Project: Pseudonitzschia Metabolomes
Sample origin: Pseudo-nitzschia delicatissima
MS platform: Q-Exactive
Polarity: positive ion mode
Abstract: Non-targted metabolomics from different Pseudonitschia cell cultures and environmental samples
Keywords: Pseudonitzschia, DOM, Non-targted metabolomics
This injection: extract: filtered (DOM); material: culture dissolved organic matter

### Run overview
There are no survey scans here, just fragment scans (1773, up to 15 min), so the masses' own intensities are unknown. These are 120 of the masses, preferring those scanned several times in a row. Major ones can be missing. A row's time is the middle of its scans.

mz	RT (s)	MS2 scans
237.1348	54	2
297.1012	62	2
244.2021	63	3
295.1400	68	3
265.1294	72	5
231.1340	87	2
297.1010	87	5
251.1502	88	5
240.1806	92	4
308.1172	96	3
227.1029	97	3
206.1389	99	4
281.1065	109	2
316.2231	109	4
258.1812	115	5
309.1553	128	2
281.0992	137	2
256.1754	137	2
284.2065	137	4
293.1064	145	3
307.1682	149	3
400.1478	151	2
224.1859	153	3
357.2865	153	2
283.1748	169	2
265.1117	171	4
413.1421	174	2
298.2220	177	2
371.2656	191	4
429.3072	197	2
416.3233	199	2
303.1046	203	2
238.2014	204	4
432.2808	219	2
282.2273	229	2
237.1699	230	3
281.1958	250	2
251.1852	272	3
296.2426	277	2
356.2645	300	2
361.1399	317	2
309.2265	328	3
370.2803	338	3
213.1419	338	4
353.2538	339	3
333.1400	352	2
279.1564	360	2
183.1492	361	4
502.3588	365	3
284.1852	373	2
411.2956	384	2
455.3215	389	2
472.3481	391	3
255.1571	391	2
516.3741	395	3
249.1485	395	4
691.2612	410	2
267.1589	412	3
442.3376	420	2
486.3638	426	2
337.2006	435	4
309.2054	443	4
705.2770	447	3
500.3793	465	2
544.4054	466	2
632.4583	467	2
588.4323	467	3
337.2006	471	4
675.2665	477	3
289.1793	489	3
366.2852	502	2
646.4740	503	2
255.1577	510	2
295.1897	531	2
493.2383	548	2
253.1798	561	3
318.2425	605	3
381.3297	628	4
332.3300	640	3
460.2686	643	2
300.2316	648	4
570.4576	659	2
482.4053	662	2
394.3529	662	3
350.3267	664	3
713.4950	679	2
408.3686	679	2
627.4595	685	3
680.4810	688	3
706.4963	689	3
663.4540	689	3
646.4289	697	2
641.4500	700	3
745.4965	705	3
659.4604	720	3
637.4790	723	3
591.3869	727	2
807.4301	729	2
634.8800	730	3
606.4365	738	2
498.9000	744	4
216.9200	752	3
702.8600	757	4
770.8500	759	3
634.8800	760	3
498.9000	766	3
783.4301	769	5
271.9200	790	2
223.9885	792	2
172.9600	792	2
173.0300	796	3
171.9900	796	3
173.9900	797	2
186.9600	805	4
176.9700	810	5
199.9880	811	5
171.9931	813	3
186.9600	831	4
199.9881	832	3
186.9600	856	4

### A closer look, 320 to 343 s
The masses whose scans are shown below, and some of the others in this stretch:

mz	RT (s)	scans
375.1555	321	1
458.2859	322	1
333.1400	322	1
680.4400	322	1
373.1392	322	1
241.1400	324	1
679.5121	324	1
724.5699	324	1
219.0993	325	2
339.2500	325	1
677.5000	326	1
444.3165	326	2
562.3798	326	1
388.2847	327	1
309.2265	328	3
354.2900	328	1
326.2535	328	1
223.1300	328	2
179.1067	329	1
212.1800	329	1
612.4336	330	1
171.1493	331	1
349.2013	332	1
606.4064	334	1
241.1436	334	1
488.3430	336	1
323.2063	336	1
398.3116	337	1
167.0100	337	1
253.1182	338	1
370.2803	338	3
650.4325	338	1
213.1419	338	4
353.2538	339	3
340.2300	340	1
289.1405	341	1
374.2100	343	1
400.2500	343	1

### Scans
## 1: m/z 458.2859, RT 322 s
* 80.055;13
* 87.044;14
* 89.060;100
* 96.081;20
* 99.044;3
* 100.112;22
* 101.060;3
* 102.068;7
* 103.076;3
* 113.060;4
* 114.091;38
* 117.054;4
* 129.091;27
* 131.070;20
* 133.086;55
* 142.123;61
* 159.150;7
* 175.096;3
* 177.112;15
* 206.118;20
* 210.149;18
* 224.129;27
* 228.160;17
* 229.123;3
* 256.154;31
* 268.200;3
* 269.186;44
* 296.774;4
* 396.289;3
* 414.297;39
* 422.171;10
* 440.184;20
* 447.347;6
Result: Likely formula C22H39N3O7 ([M+H]+, ion C22H40N3O7+). This scan alone may not settle the call.
Annotated peaks:
  m/z 87.044 C4H7O2+
  m/z 89.060 C4H9O2+
  m/z 96.081 C6H10N+
  m/z 100.112 C6H14N+
  m/z 113.060 C6H9O2+
  m/z 114.091 C6H12NO+
  m/z 129.091 C7H13O2+
  m/z 131.070 C6H11O3+
  m/z 133.086 C6H13O3+
  m/z 142.123 C8H16NO+
  m/z 159.150 C8H19N2O+
  m/z 177.112 C8H17O4+
  m/z 206.118 C12H16NO2+
  m/z 210.149 C12H20NO2+
  m/z 224.129 C12H18NO3+
  m/z 228.160 C12H22NO3+
  m/z 256.154 C13H22NO4+
  m/z 269.186 C14H25N2O3+ (C8H15NO4 lost)
  m/z 414.297 C21H40N3O5+ (CO2 lost)

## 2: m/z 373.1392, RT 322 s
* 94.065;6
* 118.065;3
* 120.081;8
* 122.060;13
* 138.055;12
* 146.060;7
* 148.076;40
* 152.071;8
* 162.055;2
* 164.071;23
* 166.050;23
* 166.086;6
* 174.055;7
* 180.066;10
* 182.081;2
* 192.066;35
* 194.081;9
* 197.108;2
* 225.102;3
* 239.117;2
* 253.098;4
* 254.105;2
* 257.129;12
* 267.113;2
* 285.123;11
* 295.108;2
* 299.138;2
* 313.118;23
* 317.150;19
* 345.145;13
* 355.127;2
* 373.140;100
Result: Ion formula probably C19H21N2O6+.
Annotated peaks:
  m/z 94.065 C6H8N+
  m/z 118.065 C8H8N+
  m/z 120.081 C8H10N+
  m/z 122.060 C7H8NO+
  m/z 138.055 C7H8NO2+
  m/z 146.060 C9H8NO+
  m/z 148.076 C9H10NO+
  m/z 152.071 C8H10NO2+
  m/z 162.055 C9H8NO2+
  m/z 164.071 C9H10NO2+
  m/z 166.050 C8H8NO3+
  m/z 166.086 C9H12NO2+
  m/z 174.055 C10H8NO2+ (C9H13NO4 lost)
  m/z 180.066 C9H10NO3+ (C10H11NO3 lost)
  m/z 182.081 C9H12NO3+ (C10H9NO3 lost)
  m/z 192.066 C10H10NO3+ (C9H11NO3 lost)
  m/z 194.081 C10H12NO3+ (C9H9NO3 lost)
  m/z 197.108 C13H13N2+ (C6H8O6 lost)
  m/z 225.102 C14H13N2O+ (C5H8O5 lost)
  m/z 239.117 C15H15N2O+ (C4H6O5 lost)
  m/z 253.098 C15H13N2O2+ (C4H8O4 lost)
  m/z 257.129 C15H17N2O2+ (C4H4O4 lost)
  m/z 267.113 C16H15N2O2+ (C3H6O4 lost)
  m/z 285.123 C16H17N2O3+ (C3H4O3 lost)
  m/z 295.108 C17H15N2O3+ (C2H6O3 lost)
  m/z 299.138 C17H19N2O3+ (C2H2O3 lost)
  m/z 313.118 C17H17N2O4+ (C2H4O2 lost)
  m/z 317.150 C17H21N2O4+ (C2O2 lost)
  m/z 345.145 C18H21N2O5+ (CO lost)
  m/z 373.140 precursor

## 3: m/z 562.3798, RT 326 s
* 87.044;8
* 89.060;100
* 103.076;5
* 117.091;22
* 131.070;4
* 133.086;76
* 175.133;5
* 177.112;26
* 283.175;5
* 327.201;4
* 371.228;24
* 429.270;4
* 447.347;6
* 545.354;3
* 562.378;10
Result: Likely formula C25H52O12 ([M+NH4]+, ion C25H56NO12+). Class: Organooxygen compounds.
Annotated peaks:
  m/z 87.044 C4H7O2+
  m/z 89.060 C4H9O2+
  m/z 103.076 C5H11O2+
  m/z 117.091 C6H13O2+
  m/z 133.086 C6H13O3+
  m/z 175.133 C9H19O3+
  m/z 177.112 C8H17O4+
  m/z 283.175 C12H27O7+
  m/z 371.228 C16H35O9+ (C9H21NO3 lost)
  m/z 562.378 precursor
Possible structures for C25H52O12 [M+NH4]+ (probability):
  CC(C)OCCOCCOCCOCCOCCOCCOCCOCCOCCOCCOCCO 0.06
  CCOCCOCCOCCOCCOCCOCCOCCOCCOCCOCCOCCOC 0.05
  CC(COCCOCCOCCOCCOCCO)OCC(C)OCC(C)OCCOCCOCCO (in silico) 0.04
  something else 0.85

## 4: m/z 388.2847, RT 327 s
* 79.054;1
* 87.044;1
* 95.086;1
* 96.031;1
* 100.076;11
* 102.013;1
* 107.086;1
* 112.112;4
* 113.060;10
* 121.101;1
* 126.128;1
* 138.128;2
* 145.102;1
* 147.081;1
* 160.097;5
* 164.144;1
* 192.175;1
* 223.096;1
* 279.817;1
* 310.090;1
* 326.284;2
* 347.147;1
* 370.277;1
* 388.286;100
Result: Composition C24H38NO3+; not identified further.
Annotated peaks:
  m/z 79.054 C6H7+
  m/z 87.044 C4H7O2+
  m/z 95.086 C7H11+
  m/z 100.076 C5H10NO+
  m/z 107.086 C8H11+
  m/z 112.112 C7H14N+
  m/z 113.060 C6H9O2+
  m/z 121.101 C9H13+
  m/z 126.128 C8H16N+
  m/z 138.128 C9H16N+
  m/z 145.102 C11H13+
  m/z 147.081 C10H11O+
  m/z 160.097 C7H14NO3+
  m/z 164.144 C11H18N+
  m/z 192.175 C13H22N+ (C11H16O3 lost)
  m/z 326.284 C23H36N+ (CH2O3 lost)
  m/z 388.286 precursor

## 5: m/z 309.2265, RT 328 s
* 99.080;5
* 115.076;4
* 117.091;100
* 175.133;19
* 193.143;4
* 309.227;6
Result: [M+H]+ of C15H32O6; a weak lead is PPG (5), CC(O)COC(C)COC(C)COC(C)COC(C)CO or something close to it. Class: Organooxygen compounds.
Annotated peaks:
  m/z 99.080 C6H11O+
  m/z 117.091 C6H13O2+ (C9H20O4 lost)
  m/z 175.133 C9H19O3+ (C6H14O3 lost)
  m/z 193.143 C9H21O4+ (C6H12O2 lost)
  m/z 309.227 precursor
Possible structures for C15H32O6 [M+H]+ (probability):
  PPG (5), CC(O)COC(C)COC(C)COC(C)COC(C)CO 0.20
  OCCCOCCCOCCCOCCCOCCCO 0.10
  CC(O)COCC(C)OC(C)COCC(C)OC(C)CO 0.08
  CC(O)COC(C)COCC(C)OCC(C)OCC(C)O 0.05
  CC(O)COCC(C)OCC(C)OCC(C)OCC(C)O (in silico) 0.03
  something else 0.54

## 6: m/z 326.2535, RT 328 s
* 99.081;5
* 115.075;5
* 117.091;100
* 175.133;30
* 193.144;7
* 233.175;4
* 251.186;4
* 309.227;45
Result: Comes out with scan 5, and the two masses fit one molecule, C15H32O6, as [M+H]+ there and [M+NH4]+ here. [M+NH4]+ of C15H32O6; a weak lead is PPG (5), CC(O)COC(C)COC(C)COC(C)COC(C)CO or something close to it. Class: Organooxygen compounds.
Annotated peaks:
  m/z 99.081 C6H11O+
  m/z 115.075 C6H11O2+
  m/z 117.091 C6H13O2+
  m/z 175.133 C9H19O3+
  m/z 193.144 C9H21O4+ (C6H15NO2 lost)
  m/z 233.175 C12H25O4+
  m/z 309.227 C15H33O6+ (NH3 lost)
Possible structures for C15H32O6 [M+NH4]+ (probability):
  PPG (5), CC(O)COC(C)COC(C)COC(C)COC(C)CO 0.33
  OCCCOCCCOCCCOCCCOCCCO 0.22
  CC(O)COCC(C)OCC(C)OCC(C)OCC(C)O (in silico) 0.06
  CC(O)COC(C)COCC(C)OCC(C)OCC(C)O 0.04
  CC(O)COCC(C)OC(C)COCC(C)OC(C)CO 0.03
  something else 0.32

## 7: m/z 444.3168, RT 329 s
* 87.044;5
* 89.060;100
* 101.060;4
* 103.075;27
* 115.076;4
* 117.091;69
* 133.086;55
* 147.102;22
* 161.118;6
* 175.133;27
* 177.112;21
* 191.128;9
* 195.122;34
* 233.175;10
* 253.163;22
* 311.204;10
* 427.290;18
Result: Likely formula C20H42O9 ([M+NH4]+, ion C20H46NO9+). Class: Organooxygen compounds.
Annotated peaks:
  m/z 87.044 C4H7O2+
  m/z 89.060 C4H9O2+
  m/z 103.075 C5H11O2+
  m/z 115.076 C6H11O2+
  m/z 117.091 C6H13O2+
  m/z 133.086 C6H13O3+
  m/z 147.102 C7H15O3+
  m/z 161.118 C8H17O3+
  m/z 175.133 C9H19O3+
  m/z 177.112 C8H17O4+
  m/z 191.128 C9H19O4+
  m/z 195.122 C8H19O5+
  m/z 233.175 C12H25O4+
  m/z 427.290 C20H43O9+ (NH3 lost)

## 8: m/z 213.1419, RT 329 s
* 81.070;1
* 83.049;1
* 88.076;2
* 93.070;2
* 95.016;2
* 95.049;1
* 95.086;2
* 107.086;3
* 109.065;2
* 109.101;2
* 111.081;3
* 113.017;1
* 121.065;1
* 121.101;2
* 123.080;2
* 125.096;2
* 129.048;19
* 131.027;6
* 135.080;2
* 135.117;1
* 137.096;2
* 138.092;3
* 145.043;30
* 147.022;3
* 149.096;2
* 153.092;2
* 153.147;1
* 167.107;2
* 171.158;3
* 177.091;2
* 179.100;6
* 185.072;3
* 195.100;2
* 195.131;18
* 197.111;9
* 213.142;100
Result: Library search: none. No confident formula. Precursor loses H2O to 195.131. By mass alone: 121.101 C9H13+, 109.101 C8H13+, 107.086 C8H11+, 95.086 C7H11+, 93.070 C7H9+.

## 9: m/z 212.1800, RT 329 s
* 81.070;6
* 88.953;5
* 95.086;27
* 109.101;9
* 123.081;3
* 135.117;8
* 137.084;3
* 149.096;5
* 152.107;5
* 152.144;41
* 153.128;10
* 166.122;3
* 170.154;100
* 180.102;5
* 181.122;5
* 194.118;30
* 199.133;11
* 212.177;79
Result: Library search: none. No confident formula.

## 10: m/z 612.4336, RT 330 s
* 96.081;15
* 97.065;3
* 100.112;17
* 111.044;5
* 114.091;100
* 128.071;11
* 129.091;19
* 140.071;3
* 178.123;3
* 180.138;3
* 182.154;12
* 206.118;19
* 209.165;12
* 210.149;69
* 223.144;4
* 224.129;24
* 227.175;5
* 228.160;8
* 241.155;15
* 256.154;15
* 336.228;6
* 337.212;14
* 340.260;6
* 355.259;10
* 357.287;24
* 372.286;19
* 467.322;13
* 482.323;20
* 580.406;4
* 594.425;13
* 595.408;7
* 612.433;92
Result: Likely formula C31H57N5O7 ([M+H]+, ion C31H58N5O7+). Class: Fatty Acyls.
Annotated peaks:
  m/z 96.081 C6H10N+
  m/z 100.112 C6H14N+
  m/z 111.044 C6H7O2+
  m/z 114.091 C6H12NO+
  m/z 128.071 C6H10NO2+
  m/z 129.091 C7H13O2+
  m/z 182.154 C11H20NO+
  m/z 206.118 C12H16NO2+
  m/z 209.165 C12H21N2O+
  m/z 210.149 C12H20NO2+
  m/z 224.129 C12H18NO3+
  m/z 228.160 C12H22NO3+
  m/z 241.155 C12H21N2O3+
  m/z 256.154 C13H22NO4+
  m/z 336.228 C18H30N3O3+
  m/z 337.212 C18H29N2O4+
  m/z 340.260 C18H34N3O3+
  m/z 355.259 C19H35N2O4+
  m/z 357.287 C18H37N4O3+
  m/z 372.286 C19H38N3O4+
  m/z 467.322 C24H43N4O5+ (C7H15NO2 lost)
  m/z 482.323 C25H44N3O6+ (C6H14N2O lost)
  m/z 580.406 C30H54N5O6+ (CH4O lost)
  m/z 594.425 C31H56N5O6+ (H2O lost)
  m/z 595.408 C31H55N4O7+ (NH3 lost)
  m/z 612.433 precursor

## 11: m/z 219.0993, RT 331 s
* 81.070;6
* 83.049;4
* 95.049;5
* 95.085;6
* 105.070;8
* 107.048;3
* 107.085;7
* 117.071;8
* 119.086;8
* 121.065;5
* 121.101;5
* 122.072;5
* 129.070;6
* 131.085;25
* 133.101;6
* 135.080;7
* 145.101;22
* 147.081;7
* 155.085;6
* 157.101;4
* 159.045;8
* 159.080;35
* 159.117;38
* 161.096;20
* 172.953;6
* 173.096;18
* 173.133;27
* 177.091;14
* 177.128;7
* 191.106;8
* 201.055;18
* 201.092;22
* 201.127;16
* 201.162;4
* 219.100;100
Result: Likely formula C11H16O3 ([M+Na]+, ion C11H16NaO3+).
Annotated peaks:
  m/z 81.070 C6H9+ (C5H7NaO3 lost)
  m/z 83.049 C5H7O+ (C6H9NaO2 lost)
  m/z 95.049 C6H7O+ (C5H9NaO2 lost)
  m/z 95.085 C7H11+ (C4H5NaO3 lost)
  m/z 105.070 C8H9+ (C3H7NaO3 lost)
  m/z 107.048 C7H7O+ (C4H9NaO2 lost)
  m/z 107.085 C8H11+ (C3H5NaO3 lost)
  m/z 117.071 C9H9+
  m/z 119.086 C9H11+ (C2H5NaO3 lost)
  m/z 121.065 C8H9O+ (C3H7NaO2 lost)
  m/z 121.101 C9H13+ (C2H3NaO3 lost)
  m/z 122.072 C8H10O+•
  m/z 129.070 C10H9+
  m/z 131.085 C10H11+
  m/z 133.101 C10H13+ (CH3NaO3 lost)
  m/z 135.080 C9H11O+ (C2H5NaO2 lost)
  m/z 145.101 C11H13+
  m/z 147.081 C10H11O+
  m/z 159.080 C11H11O+
  m/z 161.096 C11H13O+
  m/z 177.091 C11H13O2+
  m/z 219.100 precursor

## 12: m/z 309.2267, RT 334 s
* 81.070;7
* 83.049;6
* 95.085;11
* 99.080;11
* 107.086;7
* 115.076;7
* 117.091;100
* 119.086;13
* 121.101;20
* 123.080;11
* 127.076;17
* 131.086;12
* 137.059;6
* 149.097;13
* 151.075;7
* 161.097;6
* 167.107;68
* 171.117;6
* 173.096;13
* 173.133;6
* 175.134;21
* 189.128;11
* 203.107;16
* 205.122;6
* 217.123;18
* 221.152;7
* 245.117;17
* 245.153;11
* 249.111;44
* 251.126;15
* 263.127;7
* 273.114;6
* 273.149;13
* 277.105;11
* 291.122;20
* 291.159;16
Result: Likely formula C15H32O6 ([M+H]+, ion C15H33O6+). This scan alone may not settle the call.
Annotated peaks:
  m/z 81.070 C6H9+
  m/z 83.049 C5H7O+
  m/z 95.085 C7H11+
  m/z 99.080 C6H11O+
  m/z 107.086 C8H11+
  m/z 115.076 C6H11O2+
  m/z 117.091 C6H13O2+ (C9H20O4 lost)
  m/z 119.086 C9H11+
  m/z 121.101 C9H13+
  m/z 123.080 C8H11O+
  m/z 127.076 C7H11O2+
  m/z 131.086 C10H11+
  m/z 137.059 C8H9O2+
  m/z 149.097 C10H13O+
  m/z 151.075 C9H11O2+
  m/z 161.097 C11H13O+
  m/z 167.107 C10H15O2+
Possible structures for C15H32O6 [M+H]+ (probability):
  PPG (5), CC(O)COC(C)COC(C)COC(C)COC(C)CO 0.07
  OCCCOCCCOCCCOCCCOCCCO 0.04
  something else 0.89

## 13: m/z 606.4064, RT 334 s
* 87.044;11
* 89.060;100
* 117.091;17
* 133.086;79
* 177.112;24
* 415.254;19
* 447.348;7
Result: Likely formula C27H56O13 ([M+NH4]+, ion C27H60NO13+). Class: Organooxygen compounds.
Annotated peaks:
  m/z 87.044 C4H7O2+
  m/z 89.060 C4H9O2+
  m/z 117.091 C6H13O2+
  m/z 133.086 C6H13O3+
  m/z 177.112 C8H17O4+
  m/z 415.254 C18H39O10+ (C9H21NO3 lost)

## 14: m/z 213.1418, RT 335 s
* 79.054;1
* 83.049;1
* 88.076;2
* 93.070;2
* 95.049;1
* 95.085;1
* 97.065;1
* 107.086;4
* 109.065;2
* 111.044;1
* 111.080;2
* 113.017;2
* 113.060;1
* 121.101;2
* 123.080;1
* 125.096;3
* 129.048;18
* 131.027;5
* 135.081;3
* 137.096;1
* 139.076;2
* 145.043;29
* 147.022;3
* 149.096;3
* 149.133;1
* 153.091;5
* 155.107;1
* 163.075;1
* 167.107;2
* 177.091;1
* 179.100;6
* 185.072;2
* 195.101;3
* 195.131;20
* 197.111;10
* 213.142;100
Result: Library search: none. No confident formula. Precursor loses H2O to 195.131. By mass alone: 121.101 C9H13+, 107.086 C8H11+, 93.070 C7H9+.

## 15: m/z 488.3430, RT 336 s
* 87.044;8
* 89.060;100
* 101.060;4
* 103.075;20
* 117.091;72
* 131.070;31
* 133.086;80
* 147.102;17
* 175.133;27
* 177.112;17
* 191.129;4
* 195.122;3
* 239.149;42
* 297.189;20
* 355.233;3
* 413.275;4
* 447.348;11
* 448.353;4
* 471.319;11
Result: Likely formula C22H46O10 ([M+NH4]+, ion C22H50NO10+). Class: Organooxygen compounds.
Annotated peaks:
  m/z 87.044 C4H7O2+
  m/z 89.060 C4H9O2+
  m/z 103.075 C5H11O2+
  m/z 117.091 C6H13O2+
  m/z 131.070 C6H11O3+
  m/z 133.086 C6H13O3+
  m/z 147.102 C7H15O3+
  m/z 175.133 C9H19O3+
  m/z 177.112 C8H17O4+
  m/z 191.129 C9H19O4+
  m/z 239.149 C10H23O6+
Possible structures for C22H46O10 [M+NH4]+ (probability):
  CC(CO)OCC(C)OCC(C)OCC(C)OCCOCCOCCOCCOCCO (in silico) 0.16
  CC(O)COC(C)COC(C)COC(C)COCCOCCOCCOCCOCCO (in silico) 0.03
  something else 0.81

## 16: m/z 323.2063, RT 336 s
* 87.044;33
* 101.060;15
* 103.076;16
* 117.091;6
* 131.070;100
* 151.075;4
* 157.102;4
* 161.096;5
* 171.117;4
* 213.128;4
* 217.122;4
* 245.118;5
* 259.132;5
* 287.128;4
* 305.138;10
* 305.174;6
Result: Ion formula probably C15H31O7+. Another ion of the same compound would help confirm this.
Annotated peaks:
  m/z 87.044 C4H7O2+
  m/z 101.060 C5H9O2+
  m/z 103.076 C5H11O2+
  m/z 117.091 C6H13O2+
  m/z 131.070 C6H11O3+ (C9H20O4 lost)
  m/z 151.075 C9H11O2+
  m/z 157.102 C12H13+
  m/z 161.096 C11H13O+
  m/z 171.117 C13H15+

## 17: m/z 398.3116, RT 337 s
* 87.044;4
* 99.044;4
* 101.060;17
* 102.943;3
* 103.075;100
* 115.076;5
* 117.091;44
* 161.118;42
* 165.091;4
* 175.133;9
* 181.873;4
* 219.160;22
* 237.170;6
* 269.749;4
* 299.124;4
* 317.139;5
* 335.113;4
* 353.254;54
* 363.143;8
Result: Likely formula C19H40O7 ([M+NH4]+, ion C19H44NO7+). Class: Organooxygen compounds.
Annotated peaks:
  m/z 87.044 C4H7O2+
  m/z 101.060 C5H9O2+
  m/z 103.075 C5H11O2+
  m/z 115.076 C6H11O2+
  m/z 117.091 C6H13O2+
  m/z 161.118 C8H17O3+
  m/z 165.091 C10H13O2+
  m/z 175.133 C9H19O3+
  m/z 237.170 C11H25O5+ (C8H19NO2 lost)
  m/z 353.254 C17H37O7+ (C2H7N lost)

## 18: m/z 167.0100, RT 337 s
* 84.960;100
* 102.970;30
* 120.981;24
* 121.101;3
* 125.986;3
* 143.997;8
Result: Likely calcium adduct ion: CaC3H8N2O2Na+.

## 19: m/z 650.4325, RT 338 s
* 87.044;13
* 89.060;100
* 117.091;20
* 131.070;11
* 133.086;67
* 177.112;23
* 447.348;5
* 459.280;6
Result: Likely formula C29H60O14 ([M+NH4]+, ion C29H64NO14+).
Annotated peaks:
  m/z 87.044 C4H7O2+
  m/z 89.060 C4H9O2+
  m/z 117.091 C6H13O2+
  m/z 131.070 C6H11O3+
  m/z 133.086 C6H13O3+
  m/z 177.112 C8H17O4+
  m/z 459.280 C20H43O11+ (C9H21NO3 lost)

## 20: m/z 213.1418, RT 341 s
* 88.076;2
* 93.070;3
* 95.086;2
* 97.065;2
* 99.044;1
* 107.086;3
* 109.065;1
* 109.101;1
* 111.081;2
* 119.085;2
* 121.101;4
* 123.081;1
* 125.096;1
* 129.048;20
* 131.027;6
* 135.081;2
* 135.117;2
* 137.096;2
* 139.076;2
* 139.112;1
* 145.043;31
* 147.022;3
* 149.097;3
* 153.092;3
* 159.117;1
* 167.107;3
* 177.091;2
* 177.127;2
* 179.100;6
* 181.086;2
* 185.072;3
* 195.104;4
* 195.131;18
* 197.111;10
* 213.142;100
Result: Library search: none. No confident formula. Precursor loses H2O to 195.131. By mass alone: 135.117 C10H15+, 121.101 C9H13+, 107.086 C8H11+, 95.086 C7H11+, 93.070 C7H9+.

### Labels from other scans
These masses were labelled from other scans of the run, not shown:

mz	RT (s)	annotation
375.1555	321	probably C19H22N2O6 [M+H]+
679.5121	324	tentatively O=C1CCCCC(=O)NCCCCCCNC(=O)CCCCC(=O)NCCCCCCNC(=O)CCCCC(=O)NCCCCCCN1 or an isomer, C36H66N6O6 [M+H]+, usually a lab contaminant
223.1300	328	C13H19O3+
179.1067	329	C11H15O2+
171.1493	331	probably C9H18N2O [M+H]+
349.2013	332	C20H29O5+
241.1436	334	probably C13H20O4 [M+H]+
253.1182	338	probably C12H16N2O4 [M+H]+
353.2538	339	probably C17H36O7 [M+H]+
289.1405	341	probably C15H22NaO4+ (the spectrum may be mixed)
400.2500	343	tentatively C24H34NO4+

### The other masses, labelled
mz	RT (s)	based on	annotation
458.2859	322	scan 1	probably C22H39N3O7 [M+H]+
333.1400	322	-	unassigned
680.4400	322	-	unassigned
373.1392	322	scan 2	tentatively C19H21N2O6+
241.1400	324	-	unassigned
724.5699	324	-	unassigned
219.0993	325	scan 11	probably C11H16O3 [M+Na]+
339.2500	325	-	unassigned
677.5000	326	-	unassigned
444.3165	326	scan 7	probably C20H42O9 [M+NH4]+, in a PEG-type series, so probably a contaminant
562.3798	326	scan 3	probably C25H52O12 [M+NH4]+, in a PEG-type series, so probably a contaminant
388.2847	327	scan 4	C24H38NO3+
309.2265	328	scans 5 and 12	tentatively PPG (5) or an isomer, C15H32O6 [M+H]+, usually a lab contaminant
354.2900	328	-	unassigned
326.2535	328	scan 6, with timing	probably [M+NH4]+ of the molecule that gives 309.2265 (tentatively PPG (5) or an isomer), usually a lab contaminant
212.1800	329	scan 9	unassigned
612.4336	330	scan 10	probably C31H57N5O7 [M+H]+
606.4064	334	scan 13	probably C27H56O13 [M+NH4]+, in a PEG-type series, so probably a contaminant
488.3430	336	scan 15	probably C22H46O10 [M+NH4]+, in a PEG-type series, so probably a contaminant
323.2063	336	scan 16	tentatively C15H31O7+
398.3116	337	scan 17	probably C19H40O7 [M+NH4]+
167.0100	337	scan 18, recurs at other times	probably a calcium adduct ion (perhaps background, or a peak's tail)
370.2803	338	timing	probably [M+NH4]+ of the molecule that gives 353.2538 (C17H36O7)
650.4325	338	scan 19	probably C29H60O14 [M+NH4]+, in a PEG-type series, so probably a contaminant
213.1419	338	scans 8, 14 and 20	unassigned
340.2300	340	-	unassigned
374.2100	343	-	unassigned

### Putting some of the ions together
- At 328 s, 2 masses probably come from one molecule, tentatively PPG (5) or an isomer (C15H32O6), usually a lab contaminant: 309.2265 [M+H]+ and 326.2535 [M+NH4]+.
- At 339 s, 2 masses probably come from one molecule, C17H36O7: 353.2538 [M+H]+ and 370.2803 [M+NH4]+.